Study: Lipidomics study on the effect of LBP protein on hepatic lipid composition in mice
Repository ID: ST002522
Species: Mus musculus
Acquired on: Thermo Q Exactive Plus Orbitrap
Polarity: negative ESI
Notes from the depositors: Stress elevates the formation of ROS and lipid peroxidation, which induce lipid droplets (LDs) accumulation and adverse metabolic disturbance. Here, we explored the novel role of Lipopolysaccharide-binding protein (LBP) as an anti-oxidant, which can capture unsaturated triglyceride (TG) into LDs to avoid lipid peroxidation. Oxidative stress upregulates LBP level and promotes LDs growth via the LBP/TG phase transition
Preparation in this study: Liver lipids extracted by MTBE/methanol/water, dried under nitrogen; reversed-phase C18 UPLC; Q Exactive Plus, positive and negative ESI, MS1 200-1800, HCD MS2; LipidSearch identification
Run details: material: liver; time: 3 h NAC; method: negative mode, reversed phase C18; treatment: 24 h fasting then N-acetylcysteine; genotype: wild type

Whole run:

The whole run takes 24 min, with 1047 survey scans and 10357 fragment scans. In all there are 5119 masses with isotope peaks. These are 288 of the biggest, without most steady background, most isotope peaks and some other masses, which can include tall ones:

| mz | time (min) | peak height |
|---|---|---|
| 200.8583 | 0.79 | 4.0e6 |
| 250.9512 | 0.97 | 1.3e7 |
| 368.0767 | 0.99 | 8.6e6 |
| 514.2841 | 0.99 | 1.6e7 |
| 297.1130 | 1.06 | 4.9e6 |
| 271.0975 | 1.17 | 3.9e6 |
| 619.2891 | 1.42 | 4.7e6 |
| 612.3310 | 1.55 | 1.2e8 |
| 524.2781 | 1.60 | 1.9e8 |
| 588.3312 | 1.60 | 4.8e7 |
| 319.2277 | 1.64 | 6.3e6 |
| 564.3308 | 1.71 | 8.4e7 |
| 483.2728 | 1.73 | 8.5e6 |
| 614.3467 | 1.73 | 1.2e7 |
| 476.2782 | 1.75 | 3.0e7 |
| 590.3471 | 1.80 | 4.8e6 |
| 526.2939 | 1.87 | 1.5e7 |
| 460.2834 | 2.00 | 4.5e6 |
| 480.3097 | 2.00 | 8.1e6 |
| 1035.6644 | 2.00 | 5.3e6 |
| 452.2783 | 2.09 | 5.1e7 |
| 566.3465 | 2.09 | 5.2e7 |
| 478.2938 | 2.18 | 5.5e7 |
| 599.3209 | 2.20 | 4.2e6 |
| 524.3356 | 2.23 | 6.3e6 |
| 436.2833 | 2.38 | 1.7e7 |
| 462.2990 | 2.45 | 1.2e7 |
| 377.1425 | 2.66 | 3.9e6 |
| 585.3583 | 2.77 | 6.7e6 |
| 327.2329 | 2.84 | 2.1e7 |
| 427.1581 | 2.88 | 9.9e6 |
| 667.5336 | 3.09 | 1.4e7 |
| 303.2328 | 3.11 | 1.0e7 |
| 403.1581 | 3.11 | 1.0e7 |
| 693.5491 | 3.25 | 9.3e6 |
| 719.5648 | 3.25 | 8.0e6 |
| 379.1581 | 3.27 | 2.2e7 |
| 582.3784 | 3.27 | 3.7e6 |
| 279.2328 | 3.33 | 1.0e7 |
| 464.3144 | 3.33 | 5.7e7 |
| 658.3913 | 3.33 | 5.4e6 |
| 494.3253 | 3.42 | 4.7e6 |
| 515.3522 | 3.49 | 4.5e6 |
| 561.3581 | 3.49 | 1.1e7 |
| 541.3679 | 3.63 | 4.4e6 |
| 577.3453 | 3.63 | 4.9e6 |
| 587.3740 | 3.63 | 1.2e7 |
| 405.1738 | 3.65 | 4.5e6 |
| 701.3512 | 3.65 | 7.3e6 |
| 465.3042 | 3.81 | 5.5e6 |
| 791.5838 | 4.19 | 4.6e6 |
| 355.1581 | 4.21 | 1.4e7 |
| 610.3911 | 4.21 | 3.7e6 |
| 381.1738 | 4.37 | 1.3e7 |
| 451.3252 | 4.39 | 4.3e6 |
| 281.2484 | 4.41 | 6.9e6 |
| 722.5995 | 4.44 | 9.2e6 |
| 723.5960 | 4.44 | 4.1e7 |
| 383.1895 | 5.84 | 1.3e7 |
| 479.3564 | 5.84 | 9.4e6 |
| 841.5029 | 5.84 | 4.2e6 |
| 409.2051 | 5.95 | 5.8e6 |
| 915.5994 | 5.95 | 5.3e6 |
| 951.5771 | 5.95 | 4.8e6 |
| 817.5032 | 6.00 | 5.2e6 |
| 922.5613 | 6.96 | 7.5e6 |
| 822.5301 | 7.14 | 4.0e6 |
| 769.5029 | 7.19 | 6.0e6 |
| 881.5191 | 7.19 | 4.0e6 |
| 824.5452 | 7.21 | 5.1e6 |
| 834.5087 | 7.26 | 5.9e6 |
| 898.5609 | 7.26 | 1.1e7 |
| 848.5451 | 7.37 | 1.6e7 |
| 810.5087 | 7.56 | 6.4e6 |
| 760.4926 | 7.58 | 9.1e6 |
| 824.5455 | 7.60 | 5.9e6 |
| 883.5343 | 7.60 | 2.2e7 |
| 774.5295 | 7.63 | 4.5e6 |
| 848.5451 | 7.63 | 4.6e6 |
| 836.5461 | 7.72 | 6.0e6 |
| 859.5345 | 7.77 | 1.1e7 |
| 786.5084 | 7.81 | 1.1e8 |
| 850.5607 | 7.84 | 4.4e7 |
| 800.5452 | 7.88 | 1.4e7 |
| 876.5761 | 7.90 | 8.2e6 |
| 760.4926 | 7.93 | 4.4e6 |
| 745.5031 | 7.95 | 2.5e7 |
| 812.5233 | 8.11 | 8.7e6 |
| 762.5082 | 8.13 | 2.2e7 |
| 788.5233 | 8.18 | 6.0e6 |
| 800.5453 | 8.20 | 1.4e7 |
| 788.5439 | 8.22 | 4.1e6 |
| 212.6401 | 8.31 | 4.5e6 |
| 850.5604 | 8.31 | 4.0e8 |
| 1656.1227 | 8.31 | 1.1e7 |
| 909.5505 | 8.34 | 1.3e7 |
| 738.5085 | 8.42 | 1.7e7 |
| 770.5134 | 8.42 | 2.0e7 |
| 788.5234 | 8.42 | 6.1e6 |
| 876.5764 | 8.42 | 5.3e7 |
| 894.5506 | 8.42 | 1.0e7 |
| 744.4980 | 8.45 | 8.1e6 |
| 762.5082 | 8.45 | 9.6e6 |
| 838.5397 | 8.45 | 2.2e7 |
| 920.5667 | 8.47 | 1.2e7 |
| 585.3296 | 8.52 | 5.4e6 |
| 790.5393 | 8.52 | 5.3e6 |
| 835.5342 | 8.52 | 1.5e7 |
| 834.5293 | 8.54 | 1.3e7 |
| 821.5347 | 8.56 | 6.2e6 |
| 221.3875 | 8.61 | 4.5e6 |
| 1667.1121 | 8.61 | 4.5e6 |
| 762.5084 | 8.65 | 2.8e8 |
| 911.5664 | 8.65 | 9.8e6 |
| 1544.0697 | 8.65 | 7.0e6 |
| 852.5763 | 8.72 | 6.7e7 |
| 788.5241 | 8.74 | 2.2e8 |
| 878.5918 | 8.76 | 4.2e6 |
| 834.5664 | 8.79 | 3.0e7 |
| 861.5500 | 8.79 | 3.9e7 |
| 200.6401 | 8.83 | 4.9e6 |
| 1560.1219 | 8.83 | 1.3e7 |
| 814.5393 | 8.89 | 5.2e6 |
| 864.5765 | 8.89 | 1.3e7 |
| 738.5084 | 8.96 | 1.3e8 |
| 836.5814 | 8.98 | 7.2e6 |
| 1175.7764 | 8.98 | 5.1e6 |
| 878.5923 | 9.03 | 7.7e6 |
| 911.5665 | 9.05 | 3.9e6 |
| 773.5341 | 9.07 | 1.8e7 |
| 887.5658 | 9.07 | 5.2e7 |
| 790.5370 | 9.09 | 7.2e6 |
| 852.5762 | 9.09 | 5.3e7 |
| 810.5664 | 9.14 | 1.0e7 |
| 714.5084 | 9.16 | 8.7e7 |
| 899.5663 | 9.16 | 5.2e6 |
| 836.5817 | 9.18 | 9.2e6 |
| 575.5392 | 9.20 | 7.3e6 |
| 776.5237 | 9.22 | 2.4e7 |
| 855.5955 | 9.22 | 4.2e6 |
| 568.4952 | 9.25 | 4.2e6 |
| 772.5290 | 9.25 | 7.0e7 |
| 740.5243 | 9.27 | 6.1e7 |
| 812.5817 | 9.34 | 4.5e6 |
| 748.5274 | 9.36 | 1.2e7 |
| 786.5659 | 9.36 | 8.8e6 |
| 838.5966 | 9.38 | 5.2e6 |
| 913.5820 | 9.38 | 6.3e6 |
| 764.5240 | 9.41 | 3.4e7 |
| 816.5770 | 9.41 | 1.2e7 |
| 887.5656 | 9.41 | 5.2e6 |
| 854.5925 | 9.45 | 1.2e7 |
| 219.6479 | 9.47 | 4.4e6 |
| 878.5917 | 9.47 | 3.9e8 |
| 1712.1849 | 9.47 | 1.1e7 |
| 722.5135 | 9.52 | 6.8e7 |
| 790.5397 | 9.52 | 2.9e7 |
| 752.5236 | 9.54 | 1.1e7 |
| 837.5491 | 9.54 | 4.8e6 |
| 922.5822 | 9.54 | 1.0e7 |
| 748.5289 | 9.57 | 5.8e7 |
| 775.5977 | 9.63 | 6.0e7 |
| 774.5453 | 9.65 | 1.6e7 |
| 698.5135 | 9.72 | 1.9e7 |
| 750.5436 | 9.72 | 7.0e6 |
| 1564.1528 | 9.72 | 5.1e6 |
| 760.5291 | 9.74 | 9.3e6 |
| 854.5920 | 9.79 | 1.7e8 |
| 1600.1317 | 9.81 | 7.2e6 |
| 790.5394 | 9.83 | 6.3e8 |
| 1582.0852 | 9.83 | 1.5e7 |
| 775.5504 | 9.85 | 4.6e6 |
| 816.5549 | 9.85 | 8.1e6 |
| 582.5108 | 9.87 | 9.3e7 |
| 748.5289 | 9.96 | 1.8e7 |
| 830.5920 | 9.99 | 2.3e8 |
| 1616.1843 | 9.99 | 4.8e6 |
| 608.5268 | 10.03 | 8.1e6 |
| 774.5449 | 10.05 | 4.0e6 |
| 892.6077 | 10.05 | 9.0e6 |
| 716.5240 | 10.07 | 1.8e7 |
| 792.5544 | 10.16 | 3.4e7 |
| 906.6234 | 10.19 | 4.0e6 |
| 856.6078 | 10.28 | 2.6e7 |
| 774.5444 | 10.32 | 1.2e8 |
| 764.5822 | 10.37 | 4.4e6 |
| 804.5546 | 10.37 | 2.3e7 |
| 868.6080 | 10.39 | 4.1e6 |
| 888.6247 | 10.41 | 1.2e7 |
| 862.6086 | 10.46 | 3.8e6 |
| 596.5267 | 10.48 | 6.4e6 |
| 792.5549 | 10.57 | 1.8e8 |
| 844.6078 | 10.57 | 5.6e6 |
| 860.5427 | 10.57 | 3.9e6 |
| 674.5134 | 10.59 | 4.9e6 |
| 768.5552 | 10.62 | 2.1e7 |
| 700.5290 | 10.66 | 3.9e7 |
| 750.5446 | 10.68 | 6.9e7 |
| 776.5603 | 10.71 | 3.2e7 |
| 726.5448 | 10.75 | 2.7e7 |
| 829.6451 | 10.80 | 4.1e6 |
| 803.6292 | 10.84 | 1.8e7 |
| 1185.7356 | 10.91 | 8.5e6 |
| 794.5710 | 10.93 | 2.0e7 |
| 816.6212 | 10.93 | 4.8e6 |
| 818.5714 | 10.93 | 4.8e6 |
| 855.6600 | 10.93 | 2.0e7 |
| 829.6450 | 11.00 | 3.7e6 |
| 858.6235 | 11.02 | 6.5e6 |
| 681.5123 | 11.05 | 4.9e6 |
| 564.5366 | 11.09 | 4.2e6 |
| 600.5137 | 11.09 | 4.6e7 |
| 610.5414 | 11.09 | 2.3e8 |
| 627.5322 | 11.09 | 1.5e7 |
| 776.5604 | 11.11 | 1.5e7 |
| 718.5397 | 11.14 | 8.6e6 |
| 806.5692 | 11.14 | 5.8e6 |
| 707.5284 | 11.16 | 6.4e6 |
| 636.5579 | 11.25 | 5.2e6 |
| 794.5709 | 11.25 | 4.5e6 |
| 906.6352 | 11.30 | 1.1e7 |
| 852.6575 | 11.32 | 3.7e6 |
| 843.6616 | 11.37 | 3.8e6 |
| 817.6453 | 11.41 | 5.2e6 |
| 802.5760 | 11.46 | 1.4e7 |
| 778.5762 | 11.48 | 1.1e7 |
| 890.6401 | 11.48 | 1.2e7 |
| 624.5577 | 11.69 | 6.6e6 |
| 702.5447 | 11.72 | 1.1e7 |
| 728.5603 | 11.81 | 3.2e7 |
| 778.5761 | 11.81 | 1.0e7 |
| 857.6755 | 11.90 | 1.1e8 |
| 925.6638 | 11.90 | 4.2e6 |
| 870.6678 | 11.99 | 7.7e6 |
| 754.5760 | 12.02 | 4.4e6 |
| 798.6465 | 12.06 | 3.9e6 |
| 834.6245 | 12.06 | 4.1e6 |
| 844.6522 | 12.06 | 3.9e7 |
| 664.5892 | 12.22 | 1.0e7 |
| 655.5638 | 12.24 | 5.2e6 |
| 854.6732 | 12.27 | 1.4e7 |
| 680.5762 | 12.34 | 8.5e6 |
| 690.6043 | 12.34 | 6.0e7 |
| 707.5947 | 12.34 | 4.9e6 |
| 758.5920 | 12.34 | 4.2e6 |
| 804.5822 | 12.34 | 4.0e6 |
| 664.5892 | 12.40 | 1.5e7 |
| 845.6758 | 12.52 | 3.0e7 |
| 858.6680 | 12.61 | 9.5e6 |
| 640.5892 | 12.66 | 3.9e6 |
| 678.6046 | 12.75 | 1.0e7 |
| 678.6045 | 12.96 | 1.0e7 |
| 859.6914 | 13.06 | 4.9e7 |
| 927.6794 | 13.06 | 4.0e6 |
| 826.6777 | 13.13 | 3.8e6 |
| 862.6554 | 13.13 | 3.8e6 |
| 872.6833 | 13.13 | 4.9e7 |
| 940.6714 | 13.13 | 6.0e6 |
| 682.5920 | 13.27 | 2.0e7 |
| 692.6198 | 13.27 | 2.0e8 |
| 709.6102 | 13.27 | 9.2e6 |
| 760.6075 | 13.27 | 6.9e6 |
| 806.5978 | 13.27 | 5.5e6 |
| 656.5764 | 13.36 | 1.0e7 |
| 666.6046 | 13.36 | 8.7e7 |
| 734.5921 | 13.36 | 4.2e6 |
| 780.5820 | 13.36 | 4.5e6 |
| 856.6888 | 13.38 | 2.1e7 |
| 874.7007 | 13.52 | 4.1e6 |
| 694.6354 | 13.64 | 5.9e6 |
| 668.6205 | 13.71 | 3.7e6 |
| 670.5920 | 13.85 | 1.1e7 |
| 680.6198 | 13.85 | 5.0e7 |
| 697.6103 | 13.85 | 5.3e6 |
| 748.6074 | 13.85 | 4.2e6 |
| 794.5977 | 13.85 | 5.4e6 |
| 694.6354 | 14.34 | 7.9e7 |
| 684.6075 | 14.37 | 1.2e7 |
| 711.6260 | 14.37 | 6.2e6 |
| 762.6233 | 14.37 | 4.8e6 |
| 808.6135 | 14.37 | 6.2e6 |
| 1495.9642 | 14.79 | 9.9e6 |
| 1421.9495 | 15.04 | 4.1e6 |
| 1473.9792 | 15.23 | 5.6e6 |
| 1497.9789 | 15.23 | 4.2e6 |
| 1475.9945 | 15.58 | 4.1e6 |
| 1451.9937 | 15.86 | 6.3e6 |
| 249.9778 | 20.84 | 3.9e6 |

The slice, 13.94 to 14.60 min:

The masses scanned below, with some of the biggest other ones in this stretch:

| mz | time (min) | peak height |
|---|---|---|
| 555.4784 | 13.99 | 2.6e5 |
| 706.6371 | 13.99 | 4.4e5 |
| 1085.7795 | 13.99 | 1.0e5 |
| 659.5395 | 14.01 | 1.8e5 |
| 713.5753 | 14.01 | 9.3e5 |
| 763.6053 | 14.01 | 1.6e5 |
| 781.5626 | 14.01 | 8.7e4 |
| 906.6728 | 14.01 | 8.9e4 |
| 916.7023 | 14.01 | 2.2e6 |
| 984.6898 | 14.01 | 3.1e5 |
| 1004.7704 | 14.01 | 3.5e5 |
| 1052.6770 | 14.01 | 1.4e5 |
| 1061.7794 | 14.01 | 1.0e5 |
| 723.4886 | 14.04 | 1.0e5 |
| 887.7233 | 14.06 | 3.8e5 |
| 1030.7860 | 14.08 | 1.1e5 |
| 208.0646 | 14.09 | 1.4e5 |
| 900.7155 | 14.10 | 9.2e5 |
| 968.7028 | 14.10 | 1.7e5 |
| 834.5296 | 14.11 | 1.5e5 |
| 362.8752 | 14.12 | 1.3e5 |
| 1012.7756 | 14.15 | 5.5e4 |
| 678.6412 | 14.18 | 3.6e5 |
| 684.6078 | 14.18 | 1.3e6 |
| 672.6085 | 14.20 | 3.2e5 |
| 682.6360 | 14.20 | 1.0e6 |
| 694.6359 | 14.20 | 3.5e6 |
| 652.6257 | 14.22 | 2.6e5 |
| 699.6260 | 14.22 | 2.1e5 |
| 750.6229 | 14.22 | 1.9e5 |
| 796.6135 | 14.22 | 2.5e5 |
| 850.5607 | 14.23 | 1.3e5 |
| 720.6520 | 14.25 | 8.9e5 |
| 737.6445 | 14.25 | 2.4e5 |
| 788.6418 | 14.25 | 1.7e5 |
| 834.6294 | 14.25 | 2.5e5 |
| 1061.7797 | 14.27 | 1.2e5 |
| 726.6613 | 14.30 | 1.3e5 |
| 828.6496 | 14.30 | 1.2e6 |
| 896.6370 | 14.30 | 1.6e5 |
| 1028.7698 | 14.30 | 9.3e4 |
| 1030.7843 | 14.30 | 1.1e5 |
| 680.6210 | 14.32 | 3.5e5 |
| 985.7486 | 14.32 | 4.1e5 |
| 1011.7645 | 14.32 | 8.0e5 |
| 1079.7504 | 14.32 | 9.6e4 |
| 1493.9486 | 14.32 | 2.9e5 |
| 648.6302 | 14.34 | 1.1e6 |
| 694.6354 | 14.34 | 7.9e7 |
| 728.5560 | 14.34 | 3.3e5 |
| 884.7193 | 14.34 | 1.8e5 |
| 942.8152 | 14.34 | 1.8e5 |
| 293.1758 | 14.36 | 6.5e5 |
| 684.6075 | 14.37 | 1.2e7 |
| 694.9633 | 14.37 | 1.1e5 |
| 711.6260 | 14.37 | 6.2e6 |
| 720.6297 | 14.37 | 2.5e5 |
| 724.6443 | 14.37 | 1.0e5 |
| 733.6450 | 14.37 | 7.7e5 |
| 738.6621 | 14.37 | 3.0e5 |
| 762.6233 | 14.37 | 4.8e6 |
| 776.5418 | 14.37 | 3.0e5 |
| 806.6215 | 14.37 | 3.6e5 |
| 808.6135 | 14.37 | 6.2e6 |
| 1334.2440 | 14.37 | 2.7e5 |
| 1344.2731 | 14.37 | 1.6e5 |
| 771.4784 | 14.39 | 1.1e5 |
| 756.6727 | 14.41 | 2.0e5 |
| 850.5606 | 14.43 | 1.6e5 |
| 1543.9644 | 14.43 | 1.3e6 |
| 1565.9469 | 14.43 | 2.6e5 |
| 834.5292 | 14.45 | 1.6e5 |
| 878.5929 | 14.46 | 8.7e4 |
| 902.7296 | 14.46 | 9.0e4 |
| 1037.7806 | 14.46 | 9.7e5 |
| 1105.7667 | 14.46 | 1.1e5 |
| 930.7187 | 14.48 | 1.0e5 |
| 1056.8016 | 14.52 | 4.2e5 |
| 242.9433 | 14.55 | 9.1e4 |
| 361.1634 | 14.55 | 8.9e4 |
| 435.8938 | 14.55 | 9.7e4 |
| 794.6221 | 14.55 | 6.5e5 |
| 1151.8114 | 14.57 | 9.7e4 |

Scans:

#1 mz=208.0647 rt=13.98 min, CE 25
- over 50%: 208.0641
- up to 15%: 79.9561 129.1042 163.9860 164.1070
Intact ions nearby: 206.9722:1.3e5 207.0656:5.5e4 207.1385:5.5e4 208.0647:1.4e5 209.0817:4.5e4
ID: Ion formula probably C7H14NO4S-. The call may need more than this one scan.

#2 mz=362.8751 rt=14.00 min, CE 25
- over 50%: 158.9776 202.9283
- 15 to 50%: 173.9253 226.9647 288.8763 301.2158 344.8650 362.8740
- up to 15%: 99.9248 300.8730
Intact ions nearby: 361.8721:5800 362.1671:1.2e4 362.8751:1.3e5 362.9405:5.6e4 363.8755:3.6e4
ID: Reads as inorganic or metal-containing ion. Confidence 0.80.

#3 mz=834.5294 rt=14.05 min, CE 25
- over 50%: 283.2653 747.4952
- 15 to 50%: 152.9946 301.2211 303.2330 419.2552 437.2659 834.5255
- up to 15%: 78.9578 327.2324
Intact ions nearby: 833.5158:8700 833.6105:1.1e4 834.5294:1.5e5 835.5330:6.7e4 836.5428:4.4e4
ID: Fragments are those of a phosphatidylserine. Mass fits PS 18:0_22:6, C46H78NO10P, as [M-H]-.
Fragment ions:
  303.2330 C20H31O2-
  327.2324 C22H31O2-
  419.2552 C21H40O6P-
  437.2659 C21H42O7P-
  747.4952 C43H72O8P- (loss of C3H5NO2)
  834.5255 C46H77NO10P- (precursor)

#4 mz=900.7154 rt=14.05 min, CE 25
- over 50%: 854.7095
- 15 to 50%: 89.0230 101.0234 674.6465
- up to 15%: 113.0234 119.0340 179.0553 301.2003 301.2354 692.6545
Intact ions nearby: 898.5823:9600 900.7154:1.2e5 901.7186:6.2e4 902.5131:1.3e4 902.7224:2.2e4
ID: The ion is C51H98NO11-. Confidence 0.96.
Fragment ions:
  101.0234 C4H5O3-
  113.0234 C5H5O3-
  119.0340 C4H7O4-
  179.0553 C6H11O6-
  674.6465 C44H84NO3-
  692.6545 C44H86NO4-
  854.7095 C50H96NO9- (loss of CH2O2)

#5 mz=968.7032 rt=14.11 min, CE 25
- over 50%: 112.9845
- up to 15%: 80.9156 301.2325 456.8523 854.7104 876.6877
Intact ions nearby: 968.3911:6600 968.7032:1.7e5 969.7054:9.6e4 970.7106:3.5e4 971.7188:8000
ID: Ion formula probably C52H99NNaO13-. This ion alone may not settle the call. Confidence 0.52.
Fragment ions:
  112.9845 C2H2NaO4-
  854.7104 C50H96NO9- (loss of C2H3NaO4)
  876.6877 C50H95NNaO9- (loss of C2H4O4)

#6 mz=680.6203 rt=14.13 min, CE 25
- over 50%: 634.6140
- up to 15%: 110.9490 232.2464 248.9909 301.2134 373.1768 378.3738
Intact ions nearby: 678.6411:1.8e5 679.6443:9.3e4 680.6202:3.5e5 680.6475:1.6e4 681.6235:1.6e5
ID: The ion is C42H82NO5-. Confidence 1.00. Likely class: Sphingolipids.
Fragment ions:
  378.3738 C25H48NO-
  634.6140 C41H80NO3- (loss of CH2O2)

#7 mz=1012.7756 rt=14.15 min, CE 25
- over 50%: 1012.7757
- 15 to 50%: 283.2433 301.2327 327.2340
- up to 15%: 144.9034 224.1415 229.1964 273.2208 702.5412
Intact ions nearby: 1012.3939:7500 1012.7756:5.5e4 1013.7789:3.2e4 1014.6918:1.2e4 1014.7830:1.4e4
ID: The ion is C61H107NO8P-.

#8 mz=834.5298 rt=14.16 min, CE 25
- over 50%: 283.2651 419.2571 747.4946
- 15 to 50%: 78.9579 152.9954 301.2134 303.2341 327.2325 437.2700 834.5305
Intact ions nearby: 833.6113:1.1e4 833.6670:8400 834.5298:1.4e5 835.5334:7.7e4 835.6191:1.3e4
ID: Fragments are those of a phosphatidylserine. Mass fits PS 18:0_22:6, C46H78NO10P, as [M-H]-.
Fragment ions:
  152.9954 C3H6O5P-
  327.2325 C22H31O2-
  419.2571 C21H40O6P-
  437.2700 C28H37O4-
  747.4946 C43H72O8P- (loss of C3H5NO2)
  834.5305 C46H77NO10P- (precursor)

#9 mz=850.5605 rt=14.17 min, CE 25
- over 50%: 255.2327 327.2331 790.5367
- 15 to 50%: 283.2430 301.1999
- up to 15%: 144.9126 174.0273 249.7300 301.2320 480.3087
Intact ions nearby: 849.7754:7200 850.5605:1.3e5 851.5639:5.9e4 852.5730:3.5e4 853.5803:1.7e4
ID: [M+HCOO]- of PC 16:0_22:6, C46H80NO8P (rule-based lipid annotation).
Fragment ions:
  255.2327 C16H31O2-
  283.2430 C21H31-
  327.2331 C22H31O2-
  480.3087 C23H47NO7P-
  790.5367 C45H77NO8P- (loss of C2H4O2)

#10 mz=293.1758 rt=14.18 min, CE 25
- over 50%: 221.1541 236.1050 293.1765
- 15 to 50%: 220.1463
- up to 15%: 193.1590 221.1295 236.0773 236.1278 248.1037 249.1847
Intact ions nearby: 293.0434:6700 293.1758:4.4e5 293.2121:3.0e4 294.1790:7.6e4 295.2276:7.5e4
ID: The ion is C17H25O4-. Confidence 1.00.
Fragment ions:
  193.1590 C13H21O- (loss of C4H4O3)
  220.1463 C14H20O2-•
  221.1541 C14H21O2- (loss of C3H4O2)
  236.1050 C13H16O4-•
  293.1765 C17H25O4- (precursor)

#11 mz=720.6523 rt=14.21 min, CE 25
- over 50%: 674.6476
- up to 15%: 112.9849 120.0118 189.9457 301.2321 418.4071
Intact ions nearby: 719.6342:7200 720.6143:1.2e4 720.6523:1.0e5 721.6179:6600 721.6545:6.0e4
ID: The ion is C45H86NO5-. A better scan would help confirm this.

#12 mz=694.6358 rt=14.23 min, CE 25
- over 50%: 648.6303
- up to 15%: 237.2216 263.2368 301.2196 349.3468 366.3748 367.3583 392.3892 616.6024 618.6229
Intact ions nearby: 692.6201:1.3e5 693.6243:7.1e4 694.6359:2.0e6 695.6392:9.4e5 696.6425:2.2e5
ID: The ion is C43H84NO5-. Confidence 1.00. Likely class: Sphingolipids.
Fragment ions:
  392.3892 C26H50NO-
  648.6303 C42H82NO3- (loss of CH2O2)

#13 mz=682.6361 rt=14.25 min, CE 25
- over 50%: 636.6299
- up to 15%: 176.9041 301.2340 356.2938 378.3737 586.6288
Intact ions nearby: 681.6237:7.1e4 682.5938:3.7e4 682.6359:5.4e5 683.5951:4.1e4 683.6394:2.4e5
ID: The ion is C42H84NO5-. Confidence 0.99. Likely class: Sphingolipids.
Fragment ions:
  378.3737 C25H48NO-
  636.6299 C41H82NO3- (loss of CH2O2)

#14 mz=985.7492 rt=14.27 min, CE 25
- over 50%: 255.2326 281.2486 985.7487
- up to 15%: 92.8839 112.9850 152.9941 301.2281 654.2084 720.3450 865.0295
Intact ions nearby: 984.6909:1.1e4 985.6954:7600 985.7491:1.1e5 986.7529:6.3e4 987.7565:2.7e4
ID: C56H106O11P-; most likely C56H107O11P as [M-H]-. No structure assigned. Confidence 0.85. Likely class: Glycerophospholipids.
Fragment ions:
  255.2326 C16H31O2-
  281.2486 C18H33O2-
  985.7487 C56H106O11P- (precursor)

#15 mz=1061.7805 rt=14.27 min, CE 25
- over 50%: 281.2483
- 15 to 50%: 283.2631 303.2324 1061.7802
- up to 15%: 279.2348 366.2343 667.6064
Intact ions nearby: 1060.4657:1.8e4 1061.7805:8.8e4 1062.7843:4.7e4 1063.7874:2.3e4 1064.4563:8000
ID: Ion formula probably C62H110O11P-. Confidence 0.55.
Fragment ions:
  281.2483 C18H33O2-
  283.2631 C18H35O2-
  303.2324 C20H31O2-
  1061.7802 C62H110O11P- (precursor)
Ranked candidates for C62H111O11P [M-H]-:
  CCC=CCC=CCC=CCC=CCCCCCCC(=O)OC(COC(=O)CCCCCCCC=CCCCCCCCC)COP(=O)(O)OCC(CO)OC(=O)CCCCCCCCCCCCCCCCC (22%)
  CCC=CCC=CCC=CCC=CCCCCCCC(=O)OC(COC(=O)CCCCCCCCCCCCCCCCC)COP(=O)(O)OCC(CO)OC(=O)CCCCCCCC=CCCCCCCCC (10%)
  CCC=CCC=CCC=CCC=CCCCCCCC(=O)OCC(COP(=O)(O)OCC(CO)OC(=O)CCCCCCCCCCCCCCCCC)OC(=O)CCCCCCCC=CCCCCCCCC (9%)
  CCC=CCC=CCC=CCC=CCCC(=O)OC(CO)COP(=O)(O)OCC(COC(=O)CCCCCCCC=CCCCCCCCC)OC(=O)CCCCCCCCCCCCCCCCCCCCC (8%)
  something else (51%)

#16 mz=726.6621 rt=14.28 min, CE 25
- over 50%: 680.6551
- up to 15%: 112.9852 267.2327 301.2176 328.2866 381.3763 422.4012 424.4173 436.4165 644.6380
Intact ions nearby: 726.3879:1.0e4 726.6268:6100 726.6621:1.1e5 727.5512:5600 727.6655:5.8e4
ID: The ion is C44H88NO6-. Confidence 1.00. Likely class: Sphingolipids.
Fragment ions:
  267.2327 C17H31O2-
  301.2176 C20H29O2-
  422.4012 C27H52NO2-
  436.4165 C28H54NO2-
  680.6551 C43H86NO4- (loss of CH2O2)

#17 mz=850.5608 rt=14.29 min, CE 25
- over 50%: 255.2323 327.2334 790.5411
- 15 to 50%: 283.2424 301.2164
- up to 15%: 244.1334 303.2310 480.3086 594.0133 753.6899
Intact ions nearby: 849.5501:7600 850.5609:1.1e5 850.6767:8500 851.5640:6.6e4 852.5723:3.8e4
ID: Fragments are those of a phosphatidylcholine. Mass fits PC 16:0_22:6, C46H80NO8P, as [M+HCOO]-.
Fragment ions:
  244.1334 C15H18NO2-
  255.2323 C16H31O2-
  283.2424 C21H31-
  301.2164 C20H29O2-
  327.2334 C22H31O2-
  480.3086 C23H47NO7P-

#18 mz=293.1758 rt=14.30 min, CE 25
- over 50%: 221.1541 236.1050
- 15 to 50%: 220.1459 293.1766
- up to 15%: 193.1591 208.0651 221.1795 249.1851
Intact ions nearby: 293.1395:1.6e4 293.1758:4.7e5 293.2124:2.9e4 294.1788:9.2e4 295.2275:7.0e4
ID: The ion is C17H25O4-. Confidence 1.00.
Fragment ions:
  193.1591 C13H21O- (loss of C4H4O3)
  220.1459 C14H20O2-•
  221.1541 C14H21O2- (loss of C3H4O2)
  236.1050 C13H16O4-•
  249.1851 C16H25O2- (loss of CO2)
  293.1766 C17H25O4- (precursor)

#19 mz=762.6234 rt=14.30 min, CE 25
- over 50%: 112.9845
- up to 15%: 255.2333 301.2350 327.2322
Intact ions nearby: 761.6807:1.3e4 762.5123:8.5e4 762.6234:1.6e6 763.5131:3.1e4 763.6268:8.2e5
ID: The ion is C44H85NNaO7-. This ion alone may not settle the call. Confidence 0.95.
Fragment ions:
  112.9845 C2H2NaO4-

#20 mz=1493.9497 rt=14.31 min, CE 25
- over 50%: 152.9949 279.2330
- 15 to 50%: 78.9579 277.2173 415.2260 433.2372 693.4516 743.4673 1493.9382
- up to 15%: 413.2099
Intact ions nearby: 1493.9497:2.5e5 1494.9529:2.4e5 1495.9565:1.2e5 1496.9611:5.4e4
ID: C85H139O17P2-; most likely C85H140O17P2 as [M-H]-. No structure assigned. Confidence 0.75. Likely class: Glycerophospholipids.
Fragment ions:
  152.9949 C3H6O5P-
  277.2173 C18H29O2-
  279.2330 C18H31O2-
  413.2099 C21H34O6P-
  415.2260 C21H36O6P-
  433.2372 C28H33O4-
  1493.9382 C85H139O17P2- (precursor)

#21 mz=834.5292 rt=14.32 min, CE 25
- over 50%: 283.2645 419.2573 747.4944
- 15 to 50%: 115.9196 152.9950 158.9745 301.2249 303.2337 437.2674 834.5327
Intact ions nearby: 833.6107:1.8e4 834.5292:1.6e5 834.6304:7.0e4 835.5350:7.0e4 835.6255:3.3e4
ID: C46H77NO10P-; most likely C46H78NO10P as [M-H]-. No structure assigned. Confidence 0.96. Likely class: Glycerophospholipids.
Fragment ions:
  152.9950 C3H6O5P-
  283.2645 C18H35O2-
  419.2573 C21H40O6P-
  437.2674 C21H42O7P-
  747.4944 C43H72O8P- (loss of C3H5NO2)
  834.5327 C46H77NO10P- (precursor)

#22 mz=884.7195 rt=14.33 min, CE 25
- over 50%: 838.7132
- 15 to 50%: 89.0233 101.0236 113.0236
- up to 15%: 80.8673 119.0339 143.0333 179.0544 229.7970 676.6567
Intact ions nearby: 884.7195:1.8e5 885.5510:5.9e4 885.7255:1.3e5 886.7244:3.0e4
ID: The ion is C51H98NO10-. Confidence 0.97. Likely class: Sphingolipids.
Fragment ions:
  101.0236 C4H5O3-
  113.0236 C5H5O3-
  119.0339 C4H7O4-
  838.7132 C50H96NO8- (loss of CH2O2)

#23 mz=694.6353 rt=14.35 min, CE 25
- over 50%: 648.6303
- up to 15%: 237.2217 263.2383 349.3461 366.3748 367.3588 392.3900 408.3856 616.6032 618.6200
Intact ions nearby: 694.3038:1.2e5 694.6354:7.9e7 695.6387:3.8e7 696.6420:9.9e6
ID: The ion is C43H84NO5-. Confidence 1.00. Likely class: Sphingolipids.
Fragment ions:
  392.3900 C26H50NO-
  618.6200 C41H80NO2- (loss of C2H4O3)
  648.6303 C42H82NO3- (loss of CH2O2)

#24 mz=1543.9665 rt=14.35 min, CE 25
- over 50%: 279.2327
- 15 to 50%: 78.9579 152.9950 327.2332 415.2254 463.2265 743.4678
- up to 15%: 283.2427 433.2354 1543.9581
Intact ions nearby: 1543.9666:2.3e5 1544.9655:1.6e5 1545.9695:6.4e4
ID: C89H141O17P2-; most likely C89H142O17P2 as [M-H]-. No structure assigned. Confidence 0.71. Likely class: Glycerophospholipids.
Fragment ions:
  152.9950 C3H6O5P-
  279.2327 C18H31O2-
  283.2427 C21H31-
  327.2332 C22H31O2-
  415.2254 C21H36O6P-
  433.2354 C21H38O7P-
  463.2265 C32H31O3-
  1543.9581 C89H141O17P2- (precursor)

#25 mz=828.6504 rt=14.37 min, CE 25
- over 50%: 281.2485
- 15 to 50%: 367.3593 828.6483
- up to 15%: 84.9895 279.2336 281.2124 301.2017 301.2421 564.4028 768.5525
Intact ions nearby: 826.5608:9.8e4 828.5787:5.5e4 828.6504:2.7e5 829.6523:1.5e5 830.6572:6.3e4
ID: C47H91NO8P-; most likely C47H92NO8P as [M-H]-. No structure assigned. Confidence 0.97. Likely class: Glycerophospholipids.
Fragment ions:
  281.2485 C18H33O2-
  301.2017 C16H29O5-
  564.4028 C29H59NO7P-
  828.6483 C47H91NO8P- (precursor)

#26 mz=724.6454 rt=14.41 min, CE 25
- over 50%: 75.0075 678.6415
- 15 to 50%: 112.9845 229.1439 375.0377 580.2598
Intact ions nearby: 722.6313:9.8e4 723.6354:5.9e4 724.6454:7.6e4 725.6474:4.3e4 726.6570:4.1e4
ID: Ion formula probably C44H86NO6-. Confidence 0.59.
Fragment ions:
  229.1439 C12H21O4-
  678.6415 C43H84NO4- (loss of CH2O2)

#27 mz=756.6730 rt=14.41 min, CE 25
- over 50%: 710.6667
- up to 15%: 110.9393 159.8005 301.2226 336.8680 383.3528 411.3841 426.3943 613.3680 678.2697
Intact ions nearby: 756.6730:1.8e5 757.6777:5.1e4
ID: The ion is C45H90NO7-. Confidence 1.00. Likely class: Sphingolipids.
Fragment ions:
  411.3841 C26H51O3-
  426.3943 C26H52NO3-
  710.6667 C44H88NO5- (loss of CH2O2)

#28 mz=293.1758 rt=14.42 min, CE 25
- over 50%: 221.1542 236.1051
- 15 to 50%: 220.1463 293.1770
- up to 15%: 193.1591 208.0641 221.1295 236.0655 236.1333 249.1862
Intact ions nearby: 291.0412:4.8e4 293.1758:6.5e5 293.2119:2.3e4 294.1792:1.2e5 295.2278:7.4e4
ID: The ion is C17H25O4-. Confidence 1.00.
Fragment ions:
  193.1591 C13H21O- (loss of C4H4O3)
  220.1463 C14H20O2-•
  221.1542 C14H21O2- (loss of C3H4O2)
  236.1051 C13H16O4-•
  249.1862 C16H25O2- (loss of CO2)
  293.1770 C17H25O4- (precursor)

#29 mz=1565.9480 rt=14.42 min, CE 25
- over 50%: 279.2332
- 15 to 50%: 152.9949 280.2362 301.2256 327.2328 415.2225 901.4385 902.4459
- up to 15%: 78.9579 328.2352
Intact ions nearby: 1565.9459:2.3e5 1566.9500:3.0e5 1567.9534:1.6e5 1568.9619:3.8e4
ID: Elutes with scan 24, and together they fit one molecule, C89H142O17P2, as [M-H]- there and [M+Na-2H]- here. The ion is then C89H140NaO17P2-.
Fragment ions:
  279.2332 C18H31O2-
  327.2328 C22H31O2-
  415.2225 C19H37NaO6P-

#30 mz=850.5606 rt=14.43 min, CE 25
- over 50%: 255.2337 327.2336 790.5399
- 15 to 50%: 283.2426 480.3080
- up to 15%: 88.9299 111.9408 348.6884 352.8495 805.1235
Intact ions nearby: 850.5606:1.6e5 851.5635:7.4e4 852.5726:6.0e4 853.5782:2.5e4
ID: Fragments are those of a phosphatidylcholine. Mass fits PC 16:0_22:6, C46H80NO8P, as [M+HCOO]-.
Fragment ions:
  255.2337 C16H31O2-
  283.2426 C21H31-
  327.2336 C22H31O2-
  480.3080 C23H47NO7P-
  790.5399 C45H77NO8P- (loss of C2H4O2)

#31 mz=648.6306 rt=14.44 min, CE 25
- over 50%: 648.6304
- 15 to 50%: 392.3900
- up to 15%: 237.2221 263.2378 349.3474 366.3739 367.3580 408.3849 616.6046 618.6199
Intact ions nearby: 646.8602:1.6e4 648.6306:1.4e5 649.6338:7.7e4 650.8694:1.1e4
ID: Comes out with scan 23, and together they fit one molecule, C42H83NO3, as [M+HCOO]- there and [M-H]- here. C42H83NO3, seen as [M-H]-: Cer 42:1;O2. (ceramide).
Fragment ions:
  237.2221 C16H29O-
  263.2378 C18H31O-
  349.3474 C24H45O-
  366.3739 C24H48NO-
  367.3580 C24H47O2-
  392.3900 C26H50NO-
  408.3849 C26H50NO2-
  648.6304 C42H82NO3- (precursor)

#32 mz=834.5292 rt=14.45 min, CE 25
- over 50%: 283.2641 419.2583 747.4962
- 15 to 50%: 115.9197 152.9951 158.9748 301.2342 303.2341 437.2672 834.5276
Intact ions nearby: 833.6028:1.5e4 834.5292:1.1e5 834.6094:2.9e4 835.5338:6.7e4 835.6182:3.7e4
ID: C46H77NO10P-; most likely C46H78NO10P as [M-H]-. No structure assigned. Confidence 0.96. Likely class: Glycerophospholipids.
Fragment ions:
  152.9951 C3H6O5P-
  283.2641 C18H35O2-
  419.2583 C28H35O3-
  437.2672 C21H42O7P-
  747.4962 C43H72O8P- (loss of C3H5NO2)
  834.5276 C46H77NO10P- (precursor)

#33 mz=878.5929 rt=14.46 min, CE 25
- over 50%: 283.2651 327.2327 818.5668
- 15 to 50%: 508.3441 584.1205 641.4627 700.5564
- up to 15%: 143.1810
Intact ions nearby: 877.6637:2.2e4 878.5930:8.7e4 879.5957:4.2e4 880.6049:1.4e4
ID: phosphatidylcholine; PC 18:0_22:6; C48H84NO8P; [M+HCOO]-.
Fragment ions:
  143.1810 C10H23-
  327.2327 C22H31O2-
  508.3441 C32H46NO4-
  700.5564 C44H77O4P-•

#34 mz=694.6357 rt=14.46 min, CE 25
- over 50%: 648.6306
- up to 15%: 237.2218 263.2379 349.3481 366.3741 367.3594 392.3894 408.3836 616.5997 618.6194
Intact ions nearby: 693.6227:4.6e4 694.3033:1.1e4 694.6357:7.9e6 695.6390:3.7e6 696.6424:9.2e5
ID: Appears at about the same time as scan 31, and the two masses fit one molecule, C42H83NO3, as [M-H]- there and [M+HCOO]- here. The ion is then C43H84NO5-.
Fragment ions:
  237.2218 C16H29O-
  392.3894 C26H50NO-
  618.6194 C41H80NO2- (loss of C2H4O3)
  648.6306 C42H82NO3- (loss of CH2O2)

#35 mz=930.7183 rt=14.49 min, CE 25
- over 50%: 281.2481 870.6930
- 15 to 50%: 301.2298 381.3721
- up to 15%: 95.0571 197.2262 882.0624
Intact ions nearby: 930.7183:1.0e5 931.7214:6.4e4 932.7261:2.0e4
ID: Level 3: PC 18:1_25:0 | C51H100NO8P | [M+HCOO]-.
Fragment ions:
  281.2481 C18H33O2-
  870.6930 C50H97NO8P- (loss of C2H4O2)

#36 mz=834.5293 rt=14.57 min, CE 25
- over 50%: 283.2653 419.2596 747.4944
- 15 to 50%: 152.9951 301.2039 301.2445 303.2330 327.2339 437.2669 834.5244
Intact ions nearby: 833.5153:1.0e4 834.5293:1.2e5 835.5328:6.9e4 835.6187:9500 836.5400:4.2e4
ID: Level 3: PS 18:0_22:6 | C46H78NO10P | [M-H]-. Chain lengths come from the fragments; sn-positions and double-bond positions are open.
Fragment ions:
  152.9951 C3H6O5P-
  301.2039 C19H27NO2-•
  303.2330 C20H31O2-
  419.2596 C28H35O3-
  437.2669 C21H42O7P-
  747.4944 C43H72O8P- (loss of C3H5NO2)
  834.5244 C46H77NO10P- (precursor)

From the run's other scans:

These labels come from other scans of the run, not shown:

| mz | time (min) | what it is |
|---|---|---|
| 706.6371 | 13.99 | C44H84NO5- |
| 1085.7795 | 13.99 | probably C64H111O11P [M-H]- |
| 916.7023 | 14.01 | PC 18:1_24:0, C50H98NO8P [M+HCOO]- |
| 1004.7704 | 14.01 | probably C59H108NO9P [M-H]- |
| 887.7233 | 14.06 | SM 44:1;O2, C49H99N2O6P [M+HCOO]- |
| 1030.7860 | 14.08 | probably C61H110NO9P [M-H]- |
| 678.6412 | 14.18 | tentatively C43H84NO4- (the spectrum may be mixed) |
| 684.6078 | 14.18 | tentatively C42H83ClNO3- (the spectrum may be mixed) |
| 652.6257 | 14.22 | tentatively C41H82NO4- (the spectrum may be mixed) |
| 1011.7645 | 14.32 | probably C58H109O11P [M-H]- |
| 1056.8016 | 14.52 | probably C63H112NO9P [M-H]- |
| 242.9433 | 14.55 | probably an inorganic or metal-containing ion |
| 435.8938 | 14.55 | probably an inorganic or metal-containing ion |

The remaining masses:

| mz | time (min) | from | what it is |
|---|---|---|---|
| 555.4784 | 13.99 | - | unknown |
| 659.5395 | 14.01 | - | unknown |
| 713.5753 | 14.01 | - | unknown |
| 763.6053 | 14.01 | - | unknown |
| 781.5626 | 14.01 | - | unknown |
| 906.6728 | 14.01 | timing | probably [M+Cl]- of the molecule that gives 916.7023 (PC 18:1_24:0) |
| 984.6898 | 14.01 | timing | probably [M+HCOO+HCOONa]- of the molecule that gives 916.7023 (PC 18:1_24:0) |
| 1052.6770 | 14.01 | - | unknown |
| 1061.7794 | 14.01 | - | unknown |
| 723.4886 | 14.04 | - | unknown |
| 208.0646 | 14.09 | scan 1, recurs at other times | tentatively C7H14NO4S- (perhaps background, or a peak's tail) |
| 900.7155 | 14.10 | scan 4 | C51H98NO11- |
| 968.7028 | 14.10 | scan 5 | tentatively C52H99NNaO13- |
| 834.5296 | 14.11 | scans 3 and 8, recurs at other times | PS 18:0_22:6, C46H78NO10P [M-H]- (perhaps background, or a peak's tail) |
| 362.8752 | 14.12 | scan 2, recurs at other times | probably an inorganic or metal-containing ion (perhaps background, or a peak's tail) |
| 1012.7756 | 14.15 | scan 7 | probably C61H107NO8P- |
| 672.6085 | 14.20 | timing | probably [M+Cl]- of the molecule that gives 682.6360 (C41H83NO3) |
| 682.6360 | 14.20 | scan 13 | C42H84NO5-, which with 672.6085, 699.6260 and 750.6229 fits [M+HCOO]- of C41H83NO3 |
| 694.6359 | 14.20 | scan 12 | C43H84NO5- |
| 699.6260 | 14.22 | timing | probably [M+NO3]- of the molecule that gives 682.6360 (C41H83NO3) |
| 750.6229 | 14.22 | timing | probably [M+HCOO+HCOONa]- of the molecule that gives 682.6360 (C41H83NO3) |
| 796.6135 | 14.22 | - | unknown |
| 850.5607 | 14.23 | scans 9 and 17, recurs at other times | PC 16:0_22:6, C46H80NO8P [M+HCOO]- (perhaps background, or a peak's tail) |
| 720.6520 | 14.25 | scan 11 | probably C45H86NO5-, which with 737.6445 and 788.6418 fits [M+HCOO]- of C44H85NO3 |
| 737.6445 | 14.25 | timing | probably [M+NO3]- of the molecule that gives 720.6520 (C44H85NO3) |
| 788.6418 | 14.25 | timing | probably [M+HCOO+HCOONa]- of the molecule that gives 720.6520 (C44H85NO3) |
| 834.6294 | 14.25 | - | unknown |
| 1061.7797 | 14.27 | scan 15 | tentatively C62H110O11P- |
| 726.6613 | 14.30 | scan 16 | C44H88NO6- |
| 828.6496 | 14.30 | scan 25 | probably C47H92NO8P [M-H]- |
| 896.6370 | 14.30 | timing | probably [M-H+HCOONa]- of the molecule that gives 828.6496 (C47H92NO8P) |
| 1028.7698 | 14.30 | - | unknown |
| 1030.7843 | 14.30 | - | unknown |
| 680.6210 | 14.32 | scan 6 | C42H82NO5- |
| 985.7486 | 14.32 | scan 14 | probably C56H107O11P [M-H]- |
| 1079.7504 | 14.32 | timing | probably [M-H+HCOONa]- of the molecule that gives 1011.7645 (C58H109O11P) |
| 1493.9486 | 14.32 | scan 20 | probably C85H140O17P2 [M-H]- |
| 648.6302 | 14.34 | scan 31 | putatively Cer 42:1;O2, C42H83NO3 [M-H]- |
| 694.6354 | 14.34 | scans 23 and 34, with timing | probably [M+HCOO]- of the molecule that gives 648.6302 (putatively Cer 42:1;O2) |
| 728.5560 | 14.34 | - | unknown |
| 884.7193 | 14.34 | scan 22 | C51H98NO10- |
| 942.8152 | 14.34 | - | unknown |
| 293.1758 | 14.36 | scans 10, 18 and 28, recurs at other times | C17H25O4- (perhaps background, or a peak's tail) |
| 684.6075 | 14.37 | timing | probably [M+Cl]- of the molecule that gives 648.6302 (putatively Cer 42:1;O2) |
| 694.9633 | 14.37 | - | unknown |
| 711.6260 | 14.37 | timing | probably [M+NO3]- of the molecule that gives 648.6302 (putatively Cer 42:1;O2) |
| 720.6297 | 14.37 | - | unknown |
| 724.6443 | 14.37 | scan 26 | tentatively C44H86NO6- |
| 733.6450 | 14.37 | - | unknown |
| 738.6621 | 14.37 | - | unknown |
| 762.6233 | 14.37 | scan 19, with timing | probably C44H85NNaO7-, though it may just be [M+CF3COO]- of the molecule that gives 648.6302 (putatively Cer 42:1;O2) |
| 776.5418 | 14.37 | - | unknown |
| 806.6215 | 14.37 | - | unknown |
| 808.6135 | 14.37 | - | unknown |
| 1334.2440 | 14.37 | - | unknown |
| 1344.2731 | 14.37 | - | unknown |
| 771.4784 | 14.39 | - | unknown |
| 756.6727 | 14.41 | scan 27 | C45H90NO7- |
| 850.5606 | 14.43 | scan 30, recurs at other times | PC 16:0_22:6, C46H80NO8P [M+HCOO]- (perhaps background, or a peak's tail) |
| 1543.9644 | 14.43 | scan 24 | probably C89H142O17P2 [M-H]- |
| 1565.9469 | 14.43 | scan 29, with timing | probably [M+Na-2H]- of the molecule that gives 1543.9644 (C89H142O17P2) |
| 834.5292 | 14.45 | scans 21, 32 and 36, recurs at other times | PS 18:0_22:6, C46H78NO10P [M-H]- (perhaps background, or a peak's tail) |
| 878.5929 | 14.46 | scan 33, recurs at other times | PC 18:0_22:6, C48H84NO8P [M+HCOO]- (perhaps background, or a peak's tail) |
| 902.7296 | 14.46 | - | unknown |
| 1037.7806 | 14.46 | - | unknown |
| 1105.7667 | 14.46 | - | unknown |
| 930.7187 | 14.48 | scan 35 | PC 18:1_25:0, C51H100NO8P [M+HCOO]- |
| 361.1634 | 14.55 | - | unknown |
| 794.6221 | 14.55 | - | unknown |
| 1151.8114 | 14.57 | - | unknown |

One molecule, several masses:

- At 14.01 min, 3 masses probably come from one molecule, PC 18:1_24:0 (C50H98NO8P): 916.7023 [M+HCOO]-, 906.6728 [M+Cl]- and 984.6898 [M+HCOO+HCOONa]-.
- At 14.20 min, 4 masses probably come from one molecule, C41H83NO3: 682.6360 [M+HCOO]-, 672.6085 [M+Cl]-, 699.6260 [M+NO3]- and 750.6229 [M+HCOO+HCOONa]-.
- At 14.25 min, 3 masses probably come from one molecule, C44H85NO3: 720.6520 [M+HCOO]-, 737.6445 [M+NO3]- and 788.6418 [M+HCOO+HCOONa]-.
- At 14.30 min, 2 masses probably come from one molecule, C47H92NO8P: 828.6496 [M-H]- and 896.6370 [M-H+HCOONa]-.
- At 14.32 min, 2 masses probably come from one molecule, C58H109O11P: 1011.7645 [M-H]- and 1079.7504 [M-H+HCOONa]-.
- At 14.34 min, 4 masses probably come from one molecule, putatively Cer 42:1;O2 (C42H83NO3): 648.6302 [M-H]-, 694.6354 [M+HCOO]-, 684.6075 [M+Cl]- and 711.6260 [M+NO3]-.
- At 14.43 min, 2 masses probably come from one molecule, C89H142O17P2: 1543.9644 [M-H]- and 1565.9469 [M+Na-2H]-.